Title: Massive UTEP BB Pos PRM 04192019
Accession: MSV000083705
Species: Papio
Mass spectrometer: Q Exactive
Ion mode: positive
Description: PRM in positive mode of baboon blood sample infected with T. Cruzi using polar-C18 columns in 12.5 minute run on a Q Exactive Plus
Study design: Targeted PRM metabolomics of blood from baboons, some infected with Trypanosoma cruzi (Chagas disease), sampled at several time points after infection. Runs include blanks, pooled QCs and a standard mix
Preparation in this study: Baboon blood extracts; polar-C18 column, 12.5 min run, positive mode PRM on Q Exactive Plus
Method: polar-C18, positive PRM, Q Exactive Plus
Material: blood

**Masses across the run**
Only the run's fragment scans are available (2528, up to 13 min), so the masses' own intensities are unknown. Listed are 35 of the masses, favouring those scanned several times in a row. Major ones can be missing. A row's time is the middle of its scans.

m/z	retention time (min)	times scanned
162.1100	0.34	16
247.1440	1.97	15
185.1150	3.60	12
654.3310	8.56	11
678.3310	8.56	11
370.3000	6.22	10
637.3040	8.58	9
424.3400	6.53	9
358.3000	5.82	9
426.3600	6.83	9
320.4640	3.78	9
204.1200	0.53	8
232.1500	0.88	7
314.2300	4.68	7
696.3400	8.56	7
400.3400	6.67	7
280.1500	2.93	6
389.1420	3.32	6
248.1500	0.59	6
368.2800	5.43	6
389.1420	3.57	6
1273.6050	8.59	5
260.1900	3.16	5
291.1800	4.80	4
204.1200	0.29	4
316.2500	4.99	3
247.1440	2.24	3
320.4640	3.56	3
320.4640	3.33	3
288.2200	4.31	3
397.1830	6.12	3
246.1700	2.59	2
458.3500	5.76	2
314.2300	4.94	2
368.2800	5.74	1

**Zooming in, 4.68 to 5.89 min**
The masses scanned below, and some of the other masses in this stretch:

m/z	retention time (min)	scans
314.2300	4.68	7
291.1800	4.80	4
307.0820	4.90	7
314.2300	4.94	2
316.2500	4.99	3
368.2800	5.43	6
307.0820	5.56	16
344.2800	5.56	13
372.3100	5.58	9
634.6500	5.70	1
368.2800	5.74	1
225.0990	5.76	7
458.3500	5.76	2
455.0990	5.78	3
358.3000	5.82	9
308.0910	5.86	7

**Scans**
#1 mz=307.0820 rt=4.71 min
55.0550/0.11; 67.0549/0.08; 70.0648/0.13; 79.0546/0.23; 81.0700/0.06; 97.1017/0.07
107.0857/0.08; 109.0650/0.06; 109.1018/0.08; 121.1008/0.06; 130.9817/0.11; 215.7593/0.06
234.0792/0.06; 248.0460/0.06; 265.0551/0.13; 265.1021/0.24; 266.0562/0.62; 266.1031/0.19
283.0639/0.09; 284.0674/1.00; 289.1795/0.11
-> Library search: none. Formula: undetermined. Fragments with one fitting formula: 109.1018 C8H13+, 107.0857 C8H11+, 97.1017 C7H13+, 81.0700 C6H9+, 79.0546 C6H7+, 70.0648 C4H8N+, 67.0549 C5H7+, 55.0550 C4H7+.

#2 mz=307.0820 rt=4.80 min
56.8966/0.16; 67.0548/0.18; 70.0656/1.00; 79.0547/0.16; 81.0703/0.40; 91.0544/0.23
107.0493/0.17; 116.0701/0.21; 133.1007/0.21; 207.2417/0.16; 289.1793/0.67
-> Tentative composition C16H11N4O3+. This spectrum alone may not be enough to confirm it.

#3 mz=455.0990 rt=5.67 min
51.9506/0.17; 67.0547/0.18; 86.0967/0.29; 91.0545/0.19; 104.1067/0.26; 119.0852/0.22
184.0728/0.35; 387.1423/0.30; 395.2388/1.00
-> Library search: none. Formula: undetermined. Fragments with one fitting formula: 104.1067 C5H14NO+, 91.0545 C7H7+, 86.0967 C5H12N+, 67.0547 C5H7+.

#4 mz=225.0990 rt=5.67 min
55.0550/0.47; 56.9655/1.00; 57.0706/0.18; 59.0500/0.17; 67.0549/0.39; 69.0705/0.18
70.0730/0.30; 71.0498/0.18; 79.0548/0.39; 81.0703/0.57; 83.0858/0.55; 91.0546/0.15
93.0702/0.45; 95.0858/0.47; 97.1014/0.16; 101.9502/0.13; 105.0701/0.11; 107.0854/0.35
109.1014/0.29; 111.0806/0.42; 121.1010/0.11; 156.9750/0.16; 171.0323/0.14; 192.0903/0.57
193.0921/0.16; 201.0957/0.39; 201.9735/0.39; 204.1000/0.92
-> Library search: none. Formula: undetermined. Fragments with one fitting formula: 109.1014 C8H13+, 105.0701 C8H9+, 95.0858 C7H11+, 93.0702 C7H9+, 91.0546 C7H7+, 83.0858 C6H11+, 81.0703 C6H9+, 79.0548 C6H7+, 69.0705 C5H9+, 67.0549 C5H7+, 59.0500 C3H7O+, 57.0706 C4H9+, 55.0550 C4H7+.

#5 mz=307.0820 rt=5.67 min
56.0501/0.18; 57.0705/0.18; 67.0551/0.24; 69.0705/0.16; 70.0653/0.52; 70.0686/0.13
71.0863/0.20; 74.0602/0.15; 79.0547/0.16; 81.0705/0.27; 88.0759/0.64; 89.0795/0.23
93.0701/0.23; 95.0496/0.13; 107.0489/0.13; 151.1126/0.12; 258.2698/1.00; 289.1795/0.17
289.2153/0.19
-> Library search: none. Formula: undetermined. Fragments with one fitting formula: 93.0701 C7H9+, 88.0759 C4H10NO+, 81.0705 C6H9+, 79.0547 C6H7+, 74.0602 C3H8NO+, 71.0863 C5H11+, 70.0653 C4H8N+, 69.0705 C5H9+, 67.0551 C5H7+, 57.0705 C4H9+, 56.0501 C3H6N+.

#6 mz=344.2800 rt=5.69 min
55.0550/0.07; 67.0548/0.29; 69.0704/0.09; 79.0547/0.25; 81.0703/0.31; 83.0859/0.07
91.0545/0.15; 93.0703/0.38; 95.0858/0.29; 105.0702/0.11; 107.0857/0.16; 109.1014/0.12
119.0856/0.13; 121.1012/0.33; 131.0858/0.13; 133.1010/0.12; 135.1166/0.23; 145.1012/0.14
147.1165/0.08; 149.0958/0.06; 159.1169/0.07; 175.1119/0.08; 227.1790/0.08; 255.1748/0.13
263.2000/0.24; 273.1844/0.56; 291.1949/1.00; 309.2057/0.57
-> The ion is C19H38NO4+. This scan alone may not settle the call.
Peaks:
55.0550: C4H7+
67.0548: C5H7+
69.0704: C5H9+
79.0547: C6H7+
81.0703: C6H9+
83.0859: C6H11+
91.0545: C7H7+
93.0703: C7H9+
95.0858: C7H11+
105.0702: C8H9+
107.0857: C8H11+
109.1014: C8H13+
119.0856: C9H11+
121.1012: C9H13+
131.0858: C10H11+
133.1010: C10H13+
135.1166: C10H15+
145.1012: C11H13+
147.1165: C11H15+
149.0958: C10H13O+
159.1169: C12H15+
175.1119: C12H15O+
227.1790: C17H23+
263.2000: C17H27O2+

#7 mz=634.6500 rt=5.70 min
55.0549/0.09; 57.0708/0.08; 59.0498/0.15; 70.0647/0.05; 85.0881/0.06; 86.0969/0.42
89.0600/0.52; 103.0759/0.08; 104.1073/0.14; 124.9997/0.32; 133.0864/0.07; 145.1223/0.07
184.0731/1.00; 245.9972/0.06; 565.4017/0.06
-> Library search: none. Formula: undetermined. Fragments with one fitting formula: 104.1073 C5H14NO+, 89.0600 C4H9O2+, 86.0969 C5H12N+, 70.0647 C4H8N+, 59.0498 C3H7O+, 57.0708 C4H9+, 55.0549 C4H7+.

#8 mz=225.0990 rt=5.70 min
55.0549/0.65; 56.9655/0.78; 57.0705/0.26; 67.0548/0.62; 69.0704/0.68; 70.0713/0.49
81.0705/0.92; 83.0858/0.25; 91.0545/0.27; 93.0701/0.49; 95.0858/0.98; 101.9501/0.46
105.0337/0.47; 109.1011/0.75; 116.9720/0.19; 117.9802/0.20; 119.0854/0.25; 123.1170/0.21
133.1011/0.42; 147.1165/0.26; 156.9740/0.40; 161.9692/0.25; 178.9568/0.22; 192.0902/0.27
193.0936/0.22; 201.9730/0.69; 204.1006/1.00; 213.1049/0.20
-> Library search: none. Formula: undetermined. Fragments with one fitting formula: 95.0858 C7H11+, 93.0701 C7H9+, 91.0545 C7H7+, 83.0858 C6H11+, 81.0705 C6H9+, 69.0704 C5H9+, 67.0548 C5H7+, 57.0705 C4H9+, 55.0549 C4H7+.

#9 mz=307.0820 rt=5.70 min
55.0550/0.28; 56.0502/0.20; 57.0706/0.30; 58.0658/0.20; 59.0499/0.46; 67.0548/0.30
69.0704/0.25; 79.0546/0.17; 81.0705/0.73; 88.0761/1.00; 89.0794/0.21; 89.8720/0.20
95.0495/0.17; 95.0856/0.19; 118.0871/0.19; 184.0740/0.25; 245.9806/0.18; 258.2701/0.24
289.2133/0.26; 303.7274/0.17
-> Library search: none. Ranked ion formulas (unconfirmed): C16H11N4O3+, score 0.12. Fragments with one fitting formula: 118.0871 C5H12NO2+, 95.0856 C7H11+, 88.0761 C4H10NO+, 81.0705 C6H9+, 79.0546 C6H7+, 69.0704 C5H9+, 67.0548 C5H7+, 59.0499 C3H7O+, 58.0658 C3H8N+, 57.0706 C4H9+, 56.0502 C3H6N+, 55.0550 C4H7+.

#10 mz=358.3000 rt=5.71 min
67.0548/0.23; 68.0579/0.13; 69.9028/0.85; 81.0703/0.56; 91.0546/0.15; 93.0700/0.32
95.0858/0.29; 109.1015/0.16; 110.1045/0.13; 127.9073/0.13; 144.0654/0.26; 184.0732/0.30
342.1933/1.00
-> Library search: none. Formula: undetermined. Fragments with one fitting formula: 109.1015 C8H13+, 95.0858 C7H11+, 93.0700 C7H9+, 91.0546 C7H7+, 81.0703 C6H9+, 67.0548 C5H7+.

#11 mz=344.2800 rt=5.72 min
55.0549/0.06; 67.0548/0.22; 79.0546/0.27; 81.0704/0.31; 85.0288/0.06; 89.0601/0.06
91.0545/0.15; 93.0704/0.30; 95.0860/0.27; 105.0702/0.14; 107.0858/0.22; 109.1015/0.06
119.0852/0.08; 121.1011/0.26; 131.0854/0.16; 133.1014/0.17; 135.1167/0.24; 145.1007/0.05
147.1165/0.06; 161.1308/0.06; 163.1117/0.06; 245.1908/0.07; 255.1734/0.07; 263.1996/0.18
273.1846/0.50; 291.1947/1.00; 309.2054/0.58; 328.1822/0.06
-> Tentative composition C19H38NO4+. This scan alone may not settle the call.
Peaks:
55.0549: C4H7+
67.0548: C5H7+
79.0546: C6H7+
81.0704: C6H9+
85.0288: C4H5O2+
91.0545: C7H7+
93.0704: C7H9+
95.0860: C7H11+
105.0702: C8H9+
107.0858: C8H11+
109.1015: C8H13+
119.0852: C9H11+
121.1011: C9H13+
131.0854: C10H11+
133.1014: C10H13+
135.1167: C10H15+
145.1007: C11H13+
147.1165: C11H15+
163.1117: C11H15O+
245.1908: C17H25O+
263.1996: C17H27O2+

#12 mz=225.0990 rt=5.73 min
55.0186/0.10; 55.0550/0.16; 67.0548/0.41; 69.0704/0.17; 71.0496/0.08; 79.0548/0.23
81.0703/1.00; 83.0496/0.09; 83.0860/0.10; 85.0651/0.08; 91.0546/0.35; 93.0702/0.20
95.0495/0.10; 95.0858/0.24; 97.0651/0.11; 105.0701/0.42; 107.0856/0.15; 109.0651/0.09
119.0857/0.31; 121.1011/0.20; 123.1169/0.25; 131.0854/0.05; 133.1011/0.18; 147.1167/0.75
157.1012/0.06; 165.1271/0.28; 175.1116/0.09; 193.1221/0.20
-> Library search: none. Formula: undetermined. Fragments with one fitting formula: 119.0857 C9H11+, 107.0856 C8H11+, 105.0701 C8H9+, 95.0858 C7H11+, 93.0702 C7H9+, 91.0546 C7H7+, 83.0860 C6H11+, 81.0703 C6H9+, 79.0548 C6H7+, 69.0704 C5H9+, 67.0548 C5H7+, 55.0550 C4H7+, 55.0186 C3H3O+.

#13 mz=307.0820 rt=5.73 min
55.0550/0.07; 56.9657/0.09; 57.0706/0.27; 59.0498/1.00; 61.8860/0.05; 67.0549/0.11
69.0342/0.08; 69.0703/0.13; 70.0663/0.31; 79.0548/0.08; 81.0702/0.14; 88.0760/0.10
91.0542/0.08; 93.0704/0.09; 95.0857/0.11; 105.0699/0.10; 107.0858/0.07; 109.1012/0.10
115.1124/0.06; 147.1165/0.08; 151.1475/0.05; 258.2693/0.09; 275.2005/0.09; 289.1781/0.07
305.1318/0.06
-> Tentative composition C16H11N4O3+. This spectrum alone may not be enough to confirm it.

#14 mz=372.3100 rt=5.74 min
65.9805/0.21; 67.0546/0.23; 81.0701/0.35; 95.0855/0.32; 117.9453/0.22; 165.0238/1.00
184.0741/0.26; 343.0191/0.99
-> The ion is C21H42NO4+. This scan alone may not settle the call.

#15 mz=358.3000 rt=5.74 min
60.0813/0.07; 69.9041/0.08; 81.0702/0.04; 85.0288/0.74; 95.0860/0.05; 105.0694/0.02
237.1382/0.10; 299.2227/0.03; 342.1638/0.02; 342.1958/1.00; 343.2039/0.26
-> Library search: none. Formula: undetermined. Fragments with one fitting formula: 85.0288 C4H5O2+, 60.0813 C3H10N+.

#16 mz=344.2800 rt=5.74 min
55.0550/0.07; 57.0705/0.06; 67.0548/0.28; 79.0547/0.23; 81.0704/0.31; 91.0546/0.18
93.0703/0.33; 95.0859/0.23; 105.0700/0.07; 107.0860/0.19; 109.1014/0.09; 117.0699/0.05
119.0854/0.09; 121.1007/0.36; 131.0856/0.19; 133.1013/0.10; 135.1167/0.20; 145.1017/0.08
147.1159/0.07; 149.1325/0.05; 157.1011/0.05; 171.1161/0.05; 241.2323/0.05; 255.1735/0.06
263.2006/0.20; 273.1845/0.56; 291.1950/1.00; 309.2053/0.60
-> Tentative composition C19H38NO4+. This scan alone may not settle the call.
Peaks:
55.0550: C4H7+
57.0705: C4H9+
67.0548: C5H7+
79.0547: C6H7+
81.0704: C6H9+
91.0546: C7H7+
93.0703: C7H9+
95.0859: C7H11+
105.0700: C8H9+
107.0860: C8H11+
109.1014: C8H13+
117.0699: C9H9+
119.0854: C9H11+
121.1007: C9H13+
131.0856: C10H11+
133.1013: C10H13+
135.1167: C10H15+
145.1017: C11H13+
147.1159: C11H15+
149.1325: C11H17+
157.1011: C12H13+
171.1161: C13H15+
263.2006: C17H27O2+

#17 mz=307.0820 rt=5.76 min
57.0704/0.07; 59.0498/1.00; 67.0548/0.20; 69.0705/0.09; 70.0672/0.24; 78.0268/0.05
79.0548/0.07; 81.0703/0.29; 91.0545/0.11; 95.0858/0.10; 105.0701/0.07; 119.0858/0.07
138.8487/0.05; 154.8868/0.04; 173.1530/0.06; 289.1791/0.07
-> Tentative composition C16H11N4O3+. This spectrum alone may not be enough to confirm it.

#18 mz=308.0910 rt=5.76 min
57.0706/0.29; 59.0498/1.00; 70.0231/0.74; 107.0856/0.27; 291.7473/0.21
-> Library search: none. Formula: undetermined. Fragments with one fitting formula: 107.0856 C8H11+, 59.0498 C3H7O+, 57.0706 C4H9+.

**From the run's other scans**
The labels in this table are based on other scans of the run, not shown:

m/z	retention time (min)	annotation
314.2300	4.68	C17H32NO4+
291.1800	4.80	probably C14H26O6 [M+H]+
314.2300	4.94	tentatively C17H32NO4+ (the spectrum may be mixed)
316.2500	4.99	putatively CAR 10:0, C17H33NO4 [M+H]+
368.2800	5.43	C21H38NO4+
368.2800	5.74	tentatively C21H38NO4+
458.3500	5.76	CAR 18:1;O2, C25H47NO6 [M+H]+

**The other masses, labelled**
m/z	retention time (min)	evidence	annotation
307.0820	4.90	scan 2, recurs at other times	tentatively C16H11N4O3+ (perhaps background, or a peak's tail)
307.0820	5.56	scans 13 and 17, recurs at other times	tentatively C16H11N4O3+ (perhaps background, or a peak's tail)
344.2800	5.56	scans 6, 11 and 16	probably C19H38NO4+
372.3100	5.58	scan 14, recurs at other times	probably C21H42NO4+ (perhaps background, or a peak's tail)
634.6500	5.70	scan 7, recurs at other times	unknown (perhaps background, or a peak's tail)
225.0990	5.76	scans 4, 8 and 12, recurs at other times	unknown (perhaps background, or a peak's tail)
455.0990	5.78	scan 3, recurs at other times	unknown (perhaps background, or a peak's tail)
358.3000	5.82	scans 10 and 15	unknown
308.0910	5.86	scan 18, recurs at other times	unknown (perhaps background, or a peak's tail)